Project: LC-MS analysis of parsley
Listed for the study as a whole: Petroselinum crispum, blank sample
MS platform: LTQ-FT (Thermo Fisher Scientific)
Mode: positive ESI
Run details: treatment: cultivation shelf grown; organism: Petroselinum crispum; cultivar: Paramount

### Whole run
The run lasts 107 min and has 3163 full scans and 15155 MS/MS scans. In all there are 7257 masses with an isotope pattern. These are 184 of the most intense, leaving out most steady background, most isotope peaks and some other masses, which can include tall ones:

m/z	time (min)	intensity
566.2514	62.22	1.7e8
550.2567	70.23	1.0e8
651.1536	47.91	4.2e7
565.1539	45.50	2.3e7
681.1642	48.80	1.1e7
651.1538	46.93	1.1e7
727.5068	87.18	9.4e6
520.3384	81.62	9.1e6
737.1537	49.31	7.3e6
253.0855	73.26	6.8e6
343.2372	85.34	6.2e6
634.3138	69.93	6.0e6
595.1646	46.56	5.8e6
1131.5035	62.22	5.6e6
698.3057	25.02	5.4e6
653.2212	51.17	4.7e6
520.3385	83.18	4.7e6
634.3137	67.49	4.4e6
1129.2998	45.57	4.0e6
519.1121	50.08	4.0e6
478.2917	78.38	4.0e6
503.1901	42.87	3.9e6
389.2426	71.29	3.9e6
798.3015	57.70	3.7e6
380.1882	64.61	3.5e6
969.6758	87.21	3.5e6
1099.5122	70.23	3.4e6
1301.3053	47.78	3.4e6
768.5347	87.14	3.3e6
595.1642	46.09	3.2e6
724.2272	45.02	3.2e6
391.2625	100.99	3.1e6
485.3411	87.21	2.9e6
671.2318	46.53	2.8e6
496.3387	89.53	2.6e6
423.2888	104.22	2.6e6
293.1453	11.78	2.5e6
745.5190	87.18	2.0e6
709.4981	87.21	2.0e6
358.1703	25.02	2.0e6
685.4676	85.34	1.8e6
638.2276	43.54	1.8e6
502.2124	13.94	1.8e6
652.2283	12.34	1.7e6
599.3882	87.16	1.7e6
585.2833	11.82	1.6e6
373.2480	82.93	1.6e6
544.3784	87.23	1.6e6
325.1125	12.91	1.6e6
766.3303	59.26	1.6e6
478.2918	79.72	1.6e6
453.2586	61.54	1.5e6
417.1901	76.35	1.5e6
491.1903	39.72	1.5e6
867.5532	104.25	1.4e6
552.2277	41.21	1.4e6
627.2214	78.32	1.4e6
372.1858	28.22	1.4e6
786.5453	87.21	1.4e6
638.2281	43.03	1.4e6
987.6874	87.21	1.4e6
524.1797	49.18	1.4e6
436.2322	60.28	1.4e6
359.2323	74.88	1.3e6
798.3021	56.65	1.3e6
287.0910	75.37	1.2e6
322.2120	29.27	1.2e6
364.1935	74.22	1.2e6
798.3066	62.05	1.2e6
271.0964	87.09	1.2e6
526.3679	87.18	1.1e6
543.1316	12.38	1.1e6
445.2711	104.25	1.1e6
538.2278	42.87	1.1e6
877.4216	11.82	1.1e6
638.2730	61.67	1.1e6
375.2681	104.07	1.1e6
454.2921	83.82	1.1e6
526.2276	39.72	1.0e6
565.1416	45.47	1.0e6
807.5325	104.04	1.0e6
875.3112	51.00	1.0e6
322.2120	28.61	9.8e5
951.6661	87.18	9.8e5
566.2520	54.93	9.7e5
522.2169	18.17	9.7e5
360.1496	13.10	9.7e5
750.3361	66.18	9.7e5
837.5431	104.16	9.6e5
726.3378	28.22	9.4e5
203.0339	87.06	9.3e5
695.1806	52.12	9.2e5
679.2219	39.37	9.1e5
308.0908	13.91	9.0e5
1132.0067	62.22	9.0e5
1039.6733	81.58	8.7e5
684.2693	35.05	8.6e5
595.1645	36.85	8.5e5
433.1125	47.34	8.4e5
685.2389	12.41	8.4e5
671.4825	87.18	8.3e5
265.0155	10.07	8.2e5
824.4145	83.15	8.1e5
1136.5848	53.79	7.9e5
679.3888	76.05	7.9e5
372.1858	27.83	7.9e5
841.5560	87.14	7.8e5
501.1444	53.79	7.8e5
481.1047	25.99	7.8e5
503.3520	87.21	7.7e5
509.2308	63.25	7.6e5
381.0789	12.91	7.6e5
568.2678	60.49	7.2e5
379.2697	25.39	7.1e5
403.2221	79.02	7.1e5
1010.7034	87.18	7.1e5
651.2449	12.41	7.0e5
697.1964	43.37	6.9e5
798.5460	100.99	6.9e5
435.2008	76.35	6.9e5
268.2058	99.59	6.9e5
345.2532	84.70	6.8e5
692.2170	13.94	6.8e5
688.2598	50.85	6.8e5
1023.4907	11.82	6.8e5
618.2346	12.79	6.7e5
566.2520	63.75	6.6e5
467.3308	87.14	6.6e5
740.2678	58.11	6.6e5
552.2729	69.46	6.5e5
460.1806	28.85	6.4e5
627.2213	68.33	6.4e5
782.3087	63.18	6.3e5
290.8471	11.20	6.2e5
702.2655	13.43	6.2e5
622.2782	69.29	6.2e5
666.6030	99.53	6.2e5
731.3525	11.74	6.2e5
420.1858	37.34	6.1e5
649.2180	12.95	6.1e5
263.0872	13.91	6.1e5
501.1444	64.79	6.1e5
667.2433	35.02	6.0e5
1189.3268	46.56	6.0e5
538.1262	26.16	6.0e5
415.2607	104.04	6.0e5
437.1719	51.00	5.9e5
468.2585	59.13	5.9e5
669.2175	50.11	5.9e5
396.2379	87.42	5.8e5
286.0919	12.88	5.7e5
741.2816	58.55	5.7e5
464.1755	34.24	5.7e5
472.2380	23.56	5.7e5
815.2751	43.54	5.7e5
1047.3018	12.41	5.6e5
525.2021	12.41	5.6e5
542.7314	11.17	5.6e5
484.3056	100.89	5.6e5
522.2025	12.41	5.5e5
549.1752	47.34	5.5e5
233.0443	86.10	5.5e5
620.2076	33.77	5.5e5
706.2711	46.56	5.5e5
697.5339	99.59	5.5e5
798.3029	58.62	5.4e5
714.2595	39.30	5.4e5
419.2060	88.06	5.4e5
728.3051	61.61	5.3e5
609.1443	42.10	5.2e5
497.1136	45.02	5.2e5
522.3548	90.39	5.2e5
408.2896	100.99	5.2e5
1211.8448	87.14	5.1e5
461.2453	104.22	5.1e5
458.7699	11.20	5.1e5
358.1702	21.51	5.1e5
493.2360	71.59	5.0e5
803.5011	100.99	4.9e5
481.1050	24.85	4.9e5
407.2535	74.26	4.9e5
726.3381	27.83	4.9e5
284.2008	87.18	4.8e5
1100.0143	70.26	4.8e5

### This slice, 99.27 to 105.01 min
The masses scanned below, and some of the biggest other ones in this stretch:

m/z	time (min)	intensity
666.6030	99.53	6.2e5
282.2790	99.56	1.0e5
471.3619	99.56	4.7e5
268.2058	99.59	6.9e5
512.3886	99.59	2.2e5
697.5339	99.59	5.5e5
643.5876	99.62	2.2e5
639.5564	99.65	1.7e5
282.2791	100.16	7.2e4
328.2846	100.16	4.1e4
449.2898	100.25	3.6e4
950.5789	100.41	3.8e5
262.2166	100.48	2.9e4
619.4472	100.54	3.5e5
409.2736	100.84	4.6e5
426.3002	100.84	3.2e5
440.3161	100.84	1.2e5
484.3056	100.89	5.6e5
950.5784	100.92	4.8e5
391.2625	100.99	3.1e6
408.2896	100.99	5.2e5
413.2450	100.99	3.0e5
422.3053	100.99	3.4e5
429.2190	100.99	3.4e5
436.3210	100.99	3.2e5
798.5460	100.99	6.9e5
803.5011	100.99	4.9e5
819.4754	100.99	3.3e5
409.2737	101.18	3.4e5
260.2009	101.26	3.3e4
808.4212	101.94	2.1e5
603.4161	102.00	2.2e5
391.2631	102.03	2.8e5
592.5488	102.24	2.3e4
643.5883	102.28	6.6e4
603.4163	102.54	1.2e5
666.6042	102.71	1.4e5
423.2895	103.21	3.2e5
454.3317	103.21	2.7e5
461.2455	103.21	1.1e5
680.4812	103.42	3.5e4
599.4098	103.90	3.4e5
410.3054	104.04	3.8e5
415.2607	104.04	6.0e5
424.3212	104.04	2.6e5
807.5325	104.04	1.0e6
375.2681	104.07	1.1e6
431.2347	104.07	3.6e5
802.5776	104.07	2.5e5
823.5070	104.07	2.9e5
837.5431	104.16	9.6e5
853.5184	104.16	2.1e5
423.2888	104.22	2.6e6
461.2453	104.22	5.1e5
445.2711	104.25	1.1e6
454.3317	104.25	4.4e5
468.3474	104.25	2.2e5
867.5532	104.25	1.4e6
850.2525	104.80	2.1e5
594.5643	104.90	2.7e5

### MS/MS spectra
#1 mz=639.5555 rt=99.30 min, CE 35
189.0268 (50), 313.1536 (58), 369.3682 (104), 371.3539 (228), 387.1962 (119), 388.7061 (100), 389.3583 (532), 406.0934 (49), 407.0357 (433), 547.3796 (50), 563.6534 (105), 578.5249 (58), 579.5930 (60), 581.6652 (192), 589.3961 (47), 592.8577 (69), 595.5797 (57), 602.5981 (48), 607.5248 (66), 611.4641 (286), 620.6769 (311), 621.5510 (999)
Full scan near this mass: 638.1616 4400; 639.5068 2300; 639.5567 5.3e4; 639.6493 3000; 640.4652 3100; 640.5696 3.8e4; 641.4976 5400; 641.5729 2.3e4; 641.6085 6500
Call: Best ion formula, uncertain: C39H75O6+. Some main peaks are unassigned, so the spectrum may be mixed.

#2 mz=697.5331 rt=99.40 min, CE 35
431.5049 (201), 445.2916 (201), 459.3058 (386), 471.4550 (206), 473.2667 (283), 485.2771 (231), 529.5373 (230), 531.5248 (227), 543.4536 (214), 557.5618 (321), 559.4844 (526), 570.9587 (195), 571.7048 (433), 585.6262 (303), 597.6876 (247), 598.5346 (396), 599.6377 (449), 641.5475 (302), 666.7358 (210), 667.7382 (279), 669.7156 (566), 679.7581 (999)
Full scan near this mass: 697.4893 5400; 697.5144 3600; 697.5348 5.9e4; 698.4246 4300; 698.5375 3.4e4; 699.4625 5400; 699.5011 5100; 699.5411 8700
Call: Likely inorganic or metal-containing ion.

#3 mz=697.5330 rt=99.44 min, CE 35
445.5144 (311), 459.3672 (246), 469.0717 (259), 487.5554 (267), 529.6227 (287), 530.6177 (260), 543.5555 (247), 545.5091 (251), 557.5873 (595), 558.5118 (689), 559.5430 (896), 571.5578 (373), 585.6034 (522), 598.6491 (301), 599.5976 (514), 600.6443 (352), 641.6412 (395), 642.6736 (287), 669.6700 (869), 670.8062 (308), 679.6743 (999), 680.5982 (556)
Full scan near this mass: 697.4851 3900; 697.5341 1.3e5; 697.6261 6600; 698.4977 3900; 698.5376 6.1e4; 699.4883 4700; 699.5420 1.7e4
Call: Likely inorganic or metal-containing ion.

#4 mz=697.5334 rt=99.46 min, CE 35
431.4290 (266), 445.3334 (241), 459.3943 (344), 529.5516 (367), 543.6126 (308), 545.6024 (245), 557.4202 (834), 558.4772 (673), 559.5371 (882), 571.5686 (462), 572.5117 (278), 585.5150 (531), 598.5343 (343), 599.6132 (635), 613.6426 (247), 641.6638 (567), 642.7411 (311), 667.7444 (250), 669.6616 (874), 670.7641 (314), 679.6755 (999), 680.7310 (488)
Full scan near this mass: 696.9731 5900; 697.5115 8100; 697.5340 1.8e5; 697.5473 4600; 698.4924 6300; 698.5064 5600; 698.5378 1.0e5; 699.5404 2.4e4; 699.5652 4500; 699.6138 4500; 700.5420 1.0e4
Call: Likely inorganic or metal-containing ion.

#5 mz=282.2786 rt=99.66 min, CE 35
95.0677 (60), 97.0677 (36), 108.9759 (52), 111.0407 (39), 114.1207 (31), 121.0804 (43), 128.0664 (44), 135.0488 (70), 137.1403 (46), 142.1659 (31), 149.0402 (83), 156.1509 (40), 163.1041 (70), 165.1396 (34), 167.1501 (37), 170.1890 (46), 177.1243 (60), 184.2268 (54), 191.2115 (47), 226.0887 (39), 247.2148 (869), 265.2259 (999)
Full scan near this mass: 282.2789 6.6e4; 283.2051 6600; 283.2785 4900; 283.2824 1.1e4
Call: Best ion formula, uncertain: C18H36NO+. Some main peaks are unassigned, so the spectrum may be mixed.

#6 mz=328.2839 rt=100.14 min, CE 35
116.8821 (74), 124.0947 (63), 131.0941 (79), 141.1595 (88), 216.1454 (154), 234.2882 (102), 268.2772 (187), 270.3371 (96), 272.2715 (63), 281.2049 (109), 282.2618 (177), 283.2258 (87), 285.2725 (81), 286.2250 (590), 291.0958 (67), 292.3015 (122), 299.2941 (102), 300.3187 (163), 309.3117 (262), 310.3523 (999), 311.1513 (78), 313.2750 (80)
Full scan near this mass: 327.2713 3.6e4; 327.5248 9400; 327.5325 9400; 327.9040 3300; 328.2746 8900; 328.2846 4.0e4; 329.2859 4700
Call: Best ion formula, uncertain: C19H38NO3+. Some main peaks are unassigned, so the spectrum may be mixed.

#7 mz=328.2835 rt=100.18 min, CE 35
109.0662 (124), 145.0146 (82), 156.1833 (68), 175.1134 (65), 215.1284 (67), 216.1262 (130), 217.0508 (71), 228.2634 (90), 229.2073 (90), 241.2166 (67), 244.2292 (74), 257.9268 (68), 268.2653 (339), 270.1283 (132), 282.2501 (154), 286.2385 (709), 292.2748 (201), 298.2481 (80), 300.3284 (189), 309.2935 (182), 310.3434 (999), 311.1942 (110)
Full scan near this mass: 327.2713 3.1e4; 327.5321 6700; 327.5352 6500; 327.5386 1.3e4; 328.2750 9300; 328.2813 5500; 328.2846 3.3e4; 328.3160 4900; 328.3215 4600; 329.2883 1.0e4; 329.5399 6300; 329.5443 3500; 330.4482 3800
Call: Best ion formula, uncertain: C19H38NO3+. A better scan would help confirm this. Some main peaks are unassigned, so the spectrum may be mixed. The spectrum may be mixed.

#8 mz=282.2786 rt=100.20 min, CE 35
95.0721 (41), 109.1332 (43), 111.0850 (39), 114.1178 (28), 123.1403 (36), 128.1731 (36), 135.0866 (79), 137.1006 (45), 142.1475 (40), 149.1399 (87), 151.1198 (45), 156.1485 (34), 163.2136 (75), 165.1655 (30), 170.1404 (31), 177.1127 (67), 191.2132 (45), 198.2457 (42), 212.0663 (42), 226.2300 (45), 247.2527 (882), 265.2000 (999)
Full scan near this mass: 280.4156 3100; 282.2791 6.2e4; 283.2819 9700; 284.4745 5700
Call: Best ion formula, uncertain: C18H36NO+. A better scan would help confirm this. Some main peaks are unassigned, so the spectrum may be mixed.

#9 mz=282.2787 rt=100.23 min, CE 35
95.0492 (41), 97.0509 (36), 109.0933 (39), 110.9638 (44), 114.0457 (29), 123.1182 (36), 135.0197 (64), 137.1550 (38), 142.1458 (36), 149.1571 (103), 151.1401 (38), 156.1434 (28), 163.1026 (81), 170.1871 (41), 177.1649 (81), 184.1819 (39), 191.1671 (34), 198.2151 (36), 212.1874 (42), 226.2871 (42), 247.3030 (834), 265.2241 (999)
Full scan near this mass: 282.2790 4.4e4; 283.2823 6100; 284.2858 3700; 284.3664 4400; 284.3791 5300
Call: Best ion formula, uncertain: C18H36NO+. Some main peaks are unassigned, so the spectrum may be mixed.

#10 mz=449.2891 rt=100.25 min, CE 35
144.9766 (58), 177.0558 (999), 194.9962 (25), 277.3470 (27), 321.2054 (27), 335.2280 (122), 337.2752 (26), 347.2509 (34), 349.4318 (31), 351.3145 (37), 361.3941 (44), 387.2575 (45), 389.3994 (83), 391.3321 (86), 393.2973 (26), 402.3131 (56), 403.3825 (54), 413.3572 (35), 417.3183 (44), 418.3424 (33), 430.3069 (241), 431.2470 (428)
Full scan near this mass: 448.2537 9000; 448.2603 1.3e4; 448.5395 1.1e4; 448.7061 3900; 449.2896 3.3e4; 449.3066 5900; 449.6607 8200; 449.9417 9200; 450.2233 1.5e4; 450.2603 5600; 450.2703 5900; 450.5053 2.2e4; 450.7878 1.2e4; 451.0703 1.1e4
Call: Best ion formula, uncertain: C26H41O6+. The spectrum may be mixed.

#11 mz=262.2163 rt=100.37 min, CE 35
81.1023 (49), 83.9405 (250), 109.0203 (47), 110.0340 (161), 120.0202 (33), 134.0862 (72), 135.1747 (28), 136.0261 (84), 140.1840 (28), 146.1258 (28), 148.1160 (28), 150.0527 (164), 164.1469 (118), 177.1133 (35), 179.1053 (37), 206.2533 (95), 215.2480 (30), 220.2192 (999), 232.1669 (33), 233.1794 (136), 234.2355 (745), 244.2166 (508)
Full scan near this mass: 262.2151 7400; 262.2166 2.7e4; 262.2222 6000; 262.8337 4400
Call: Best ion formula, uncertain: C17H28NO+. Some main peaks are unassigned, so the spectrum may be mixed.

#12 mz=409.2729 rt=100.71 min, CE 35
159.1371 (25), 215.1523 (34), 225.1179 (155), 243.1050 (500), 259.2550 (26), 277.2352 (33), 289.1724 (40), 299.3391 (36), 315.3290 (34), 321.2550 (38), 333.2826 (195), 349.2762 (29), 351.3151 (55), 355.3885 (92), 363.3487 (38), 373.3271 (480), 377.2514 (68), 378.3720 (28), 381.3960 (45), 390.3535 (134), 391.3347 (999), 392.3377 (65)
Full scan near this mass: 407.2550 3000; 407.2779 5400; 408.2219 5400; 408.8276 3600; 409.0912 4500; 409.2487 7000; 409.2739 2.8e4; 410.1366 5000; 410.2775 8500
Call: Best ion formula, uncertain: C27H37O3+. A better scan would help confirm this. Some main peaks are unassigned, so the spectrum may be mixed.

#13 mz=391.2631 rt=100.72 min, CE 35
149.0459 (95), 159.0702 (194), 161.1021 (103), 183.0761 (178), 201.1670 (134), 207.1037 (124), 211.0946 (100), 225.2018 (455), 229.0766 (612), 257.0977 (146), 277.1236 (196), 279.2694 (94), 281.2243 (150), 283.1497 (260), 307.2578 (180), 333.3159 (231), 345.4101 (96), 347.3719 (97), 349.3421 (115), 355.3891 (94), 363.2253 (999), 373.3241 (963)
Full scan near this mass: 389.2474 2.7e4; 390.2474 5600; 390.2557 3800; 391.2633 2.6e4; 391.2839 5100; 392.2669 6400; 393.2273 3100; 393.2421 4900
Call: Best ion formula, uncertain: C27H35O2+. Another ion of the same compound would help confirm this. Some main peaks are unassigned, so the spectrum may be mixed.

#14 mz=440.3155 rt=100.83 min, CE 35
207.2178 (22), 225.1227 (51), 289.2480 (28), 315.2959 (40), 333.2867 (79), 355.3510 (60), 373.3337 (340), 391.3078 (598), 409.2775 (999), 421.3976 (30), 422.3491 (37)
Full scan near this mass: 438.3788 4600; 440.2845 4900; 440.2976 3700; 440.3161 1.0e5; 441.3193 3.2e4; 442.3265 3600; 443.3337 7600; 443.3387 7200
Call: Best ion formula, uncertain: C28H42NO3+.

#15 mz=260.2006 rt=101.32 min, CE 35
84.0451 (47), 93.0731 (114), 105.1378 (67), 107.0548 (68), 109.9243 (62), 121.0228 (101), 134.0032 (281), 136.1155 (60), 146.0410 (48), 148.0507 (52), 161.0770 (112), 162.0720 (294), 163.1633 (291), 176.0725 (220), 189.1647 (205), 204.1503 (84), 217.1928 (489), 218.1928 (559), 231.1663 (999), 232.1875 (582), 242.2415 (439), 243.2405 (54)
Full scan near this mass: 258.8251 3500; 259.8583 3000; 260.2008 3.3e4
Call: Best ion formula, uncertain: C17H26NO+. Some main peaks are unassigned, so the spectrum may be mixed.

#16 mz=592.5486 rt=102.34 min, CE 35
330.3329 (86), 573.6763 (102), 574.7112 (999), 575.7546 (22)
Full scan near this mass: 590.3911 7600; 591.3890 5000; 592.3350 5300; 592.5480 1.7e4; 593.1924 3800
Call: Likely inorganic or metal-containing ion.

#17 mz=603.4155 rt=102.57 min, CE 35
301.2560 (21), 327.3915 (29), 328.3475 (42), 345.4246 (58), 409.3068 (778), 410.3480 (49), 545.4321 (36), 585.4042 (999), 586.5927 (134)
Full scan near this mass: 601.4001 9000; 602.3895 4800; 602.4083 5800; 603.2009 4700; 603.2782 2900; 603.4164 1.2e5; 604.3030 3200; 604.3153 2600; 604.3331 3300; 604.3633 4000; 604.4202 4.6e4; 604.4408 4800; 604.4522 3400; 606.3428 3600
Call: Neutral losses: H2O to 585.4042. Tentative formulas, best first: C38H55N2O4+, score 0.87. Top candidate: [M+H]+ of C38H54N2O4. Under C38H55N2O4+: assigned ions: 585.4042 C38H53N2O3+, 409.3068 C23H41N2O4+. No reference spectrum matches.

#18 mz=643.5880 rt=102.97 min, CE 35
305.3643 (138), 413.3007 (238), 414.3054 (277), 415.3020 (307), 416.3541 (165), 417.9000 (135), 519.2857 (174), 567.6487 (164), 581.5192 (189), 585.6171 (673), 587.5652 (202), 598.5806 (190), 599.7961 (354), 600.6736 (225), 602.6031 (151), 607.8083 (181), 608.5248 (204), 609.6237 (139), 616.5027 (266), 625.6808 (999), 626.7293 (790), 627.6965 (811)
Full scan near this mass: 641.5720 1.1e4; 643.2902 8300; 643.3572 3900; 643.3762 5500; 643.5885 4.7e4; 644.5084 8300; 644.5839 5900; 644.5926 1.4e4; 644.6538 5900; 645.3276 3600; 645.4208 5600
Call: Likely inorganic or metal-containing ion.

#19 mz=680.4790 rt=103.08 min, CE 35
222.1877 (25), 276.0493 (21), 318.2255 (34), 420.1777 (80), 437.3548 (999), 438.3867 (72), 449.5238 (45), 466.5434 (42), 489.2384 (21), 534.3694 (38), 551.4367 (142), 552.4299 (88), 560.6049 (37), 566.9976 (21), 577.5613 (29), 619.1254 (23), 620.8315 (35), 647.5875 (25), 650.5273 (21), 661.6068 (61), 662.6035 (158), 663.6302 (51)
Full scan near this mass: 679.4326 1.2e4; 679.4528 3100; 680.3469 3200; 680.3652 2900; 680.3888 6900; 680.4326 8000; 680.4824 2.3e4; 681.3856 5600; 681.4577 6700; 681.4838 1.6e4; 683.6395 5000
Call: Neutral losses: C5H7NO3 to 551.4367. Tentative formulas, best first: C42H67NO4P+, score 0.15. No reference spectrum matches.

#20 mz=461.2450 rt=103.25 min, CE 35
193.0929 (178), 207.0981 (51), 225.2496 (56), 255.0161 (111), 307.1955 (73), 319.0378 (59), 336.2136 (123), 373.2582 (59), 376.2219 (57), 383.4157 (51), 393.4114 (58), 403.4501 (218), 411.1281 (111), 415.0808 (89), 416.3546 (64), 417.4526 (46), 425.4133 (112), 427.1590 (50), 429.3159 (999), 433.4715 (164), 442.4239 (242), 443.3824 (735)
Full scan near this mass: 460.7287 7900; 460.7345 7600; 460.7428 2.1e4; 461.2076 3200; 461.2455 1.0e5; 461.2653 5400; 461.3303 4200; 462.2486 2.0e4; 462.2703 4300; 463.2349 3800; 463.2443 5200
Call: Best ion formula, uncertain: C28H38KO3+. Another ion of the same compound would help confirm this. Some main peaks are unassigned, so the spectrum may be mixed.

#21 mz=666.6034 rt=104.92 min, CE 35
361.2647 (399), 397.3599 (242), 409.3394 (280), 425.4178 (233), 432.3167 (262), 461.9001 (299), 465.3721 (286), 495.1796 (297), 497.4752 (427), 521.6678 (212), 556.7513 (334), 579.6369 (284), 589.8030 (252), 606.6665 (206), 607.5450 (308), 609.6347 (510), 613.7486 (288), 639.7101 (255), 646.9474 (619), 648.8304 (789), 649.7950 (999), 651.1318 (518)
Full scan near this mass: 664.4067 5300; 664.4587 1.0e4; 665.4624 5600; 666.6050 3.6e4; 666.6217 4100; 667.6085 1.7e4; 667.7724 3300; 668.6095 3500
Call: Best ion formula, uncertain: C41H80NO5+. A better scan would help confirm this. Some main peaks are unassigned, so the spectrum may be mixed.

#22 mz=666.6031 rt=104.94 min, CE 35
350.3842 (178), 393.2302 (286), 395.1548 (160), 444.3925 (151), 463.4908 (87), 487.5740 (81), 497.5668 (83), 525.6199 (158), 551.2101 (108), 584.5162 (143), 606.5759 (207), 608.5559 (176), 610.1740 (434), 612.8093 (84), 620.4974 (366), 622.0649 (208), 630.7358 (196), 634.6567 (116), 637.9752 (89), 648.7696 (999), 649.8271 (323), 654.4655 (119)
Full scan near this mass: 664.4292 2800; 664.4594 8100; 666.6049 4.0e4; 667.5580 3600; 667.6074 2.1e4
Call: Best ion formula, uncertain: C41H80NO5+. A better scan would help confirm this. Some main peaks are unassigned, so the spectrum may be mixed.

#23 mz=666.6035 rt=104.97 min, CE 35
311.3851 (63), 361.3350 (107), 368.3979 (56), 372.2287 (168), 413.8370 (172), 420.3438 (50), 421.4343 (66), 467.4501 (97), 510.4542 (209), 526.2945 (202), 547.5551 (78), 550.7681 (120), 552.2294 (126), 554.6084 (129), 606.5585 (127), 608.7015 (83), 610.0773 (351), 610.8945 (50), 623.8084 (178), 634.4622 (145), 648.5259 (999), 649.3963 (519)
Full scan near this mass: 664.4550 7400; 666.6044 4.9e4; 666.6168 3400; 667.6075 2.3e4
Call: Best ion formula, uncertain: C41H80NO5+. A better scan would help confirm this. Some main peaks are unassigned, so the spectrum may be mixed.

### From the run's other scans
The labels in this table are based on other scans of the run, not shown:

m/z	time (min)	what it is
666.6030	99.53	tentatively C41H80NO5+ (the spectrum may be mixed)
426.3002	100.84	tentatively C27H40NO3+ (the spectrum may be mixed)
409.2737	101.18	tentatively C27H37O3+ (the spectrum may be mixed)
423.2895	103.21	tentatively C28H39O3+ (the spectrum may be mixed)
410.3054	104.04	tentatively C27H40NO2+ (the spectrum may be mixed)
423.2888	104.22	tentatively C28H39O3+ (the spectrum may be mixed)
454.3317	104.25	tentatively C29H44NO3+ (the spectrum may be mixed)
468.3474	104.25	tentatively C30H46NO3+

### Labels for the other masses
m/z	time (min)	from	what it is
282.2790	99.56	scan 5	tentatively C18H36NO+ (the spectrum may be mixed)
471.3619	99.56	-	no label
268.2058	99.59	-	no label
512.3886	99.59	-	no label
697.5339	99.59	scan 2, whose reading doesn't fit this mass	no label
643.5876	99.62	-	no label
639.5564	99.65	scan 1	tentatively C39H75O6+ (the spectrum may be mixed)
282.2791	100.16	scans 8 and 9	tentatively C18H36NO+ (the spectrum may be mixed)
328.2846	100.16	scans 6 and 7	tentatively C19H38NO3+ (the spectrum may be mixed)
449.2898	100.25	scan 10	tentatively C26H41O6+ (the spectrum may be mixed)
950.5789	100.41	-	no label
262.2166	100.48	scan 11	tentatively C17H28NO+ (the spectrum may be mixed)
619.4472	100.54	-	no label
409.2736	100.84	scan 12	tentatively C27H37O3+ (the spectrum may be mixed)
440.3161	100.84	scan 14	tentatively C28H42NO3+
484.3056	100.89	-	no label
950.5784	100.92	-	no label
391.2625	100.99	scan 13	tentatively C27H35O2+ (the spectrum may be mixed), which with 413.2450, 408.2896, 429.2190, 803.5011, 798.5460 and 819.4754 fits [M+H]+ of C27H34O2
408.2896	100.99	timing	probably [M+NH4]+ of the molecule that gives 391.2625 (tentatively C27H34O2)
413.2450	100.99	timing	probably [M+Na]+ of the molecule that gives 391.2625 (tentatively C27H34O2)
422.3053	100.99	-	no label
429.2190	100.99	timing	probably [M+K]+ of the molecule that gives 391.2625 (tentatively C27H34O2)
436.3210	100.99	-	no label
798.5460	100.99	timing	probably [2M+NH4]+ of the molecule that gives 391.2625 (tentatively C27H34O2)
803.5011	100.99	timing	probably [2M+Na]+ of the molecule that gives 391.2625 (tentatively C27H34O2)
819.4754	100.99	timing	probably [2M+K]+ of the molecule that gives 391.2625 (tentatively C27H34O2)
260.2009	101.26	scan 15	tentatively C17H26NO+ (the spectrum may be mixed)
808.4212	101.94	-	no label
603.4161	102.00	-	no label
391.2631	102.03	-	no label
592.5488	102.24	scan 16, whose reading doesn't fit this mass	no label
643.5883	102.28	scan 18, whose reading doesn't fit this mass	no label
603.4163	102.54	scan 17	no label
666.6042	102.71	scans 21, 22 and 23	tentatively C41H80NO5+ (the spectrum may be mixed)
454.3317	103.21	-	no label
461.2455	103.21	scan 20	tentatively C28H38KO3+ (the spectrum may be mixed)
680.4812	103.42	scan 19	no label
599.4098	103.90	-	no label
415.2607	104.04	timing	probably [M+Na]+ of the molecule that gives 410.3054 (tentatively C27H36O2)
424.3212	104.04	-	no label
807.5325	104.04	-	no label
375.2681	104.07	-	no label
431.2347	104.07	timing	probably [M+K]+ of the molecule that gives 410.3054 (tentatively C27H36O2)
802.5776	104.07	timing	probably [2M+NH4]+ of the molecule that gives 410.3054 (tentatively C27H36O2)
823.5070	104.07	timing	probably [2M+K]+ of the molecule that gives 410.3054 (tentatively C27H36O2)
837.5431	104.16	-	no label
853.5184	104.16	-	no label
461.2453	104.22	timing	probably [M+K]+ of the molecule that gives 423.2888 (tentatively C28H38O3)
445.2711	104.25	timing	probably [M+Na]+ of the molecule that gives 423.2888 (tentatively C28H38O3)
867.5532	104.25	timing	probably [2M+Na]+ of the molecule that gives 423.2888 (tentatively C28H38O3)
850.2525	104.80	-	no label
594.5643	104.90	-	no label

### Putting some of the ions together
- At 100.99 min, 7 masses probably come from one molecule, C27H34O2: 391.2625 [M+H]+, 413.2450 [M+Na]+, 408.2896 [M+NH4]+, 429.2190 [M+K]+, 803.5011 [2M+Na]+, 798.5460 [2M+NH4]+ and 819.4754 [2M+K]+.
- At 104.04 min, 5 masses probably come from one molecule, C27H36O2: 410.3054 [M+NH4]+, 415.2607 [M+Na]+, 431.2347 [M+K]+, 802.5776 [2M+NH4]+ and 823.5070 [2M+K]+.
- At 104.22 min, 4 masses probably come from one molecule, C28H38O3: 423.2888 [M+H]+, 445.2711 [M+Na]+, 461.2453 [M+K]+ and 867.5532 [2M+Na]+.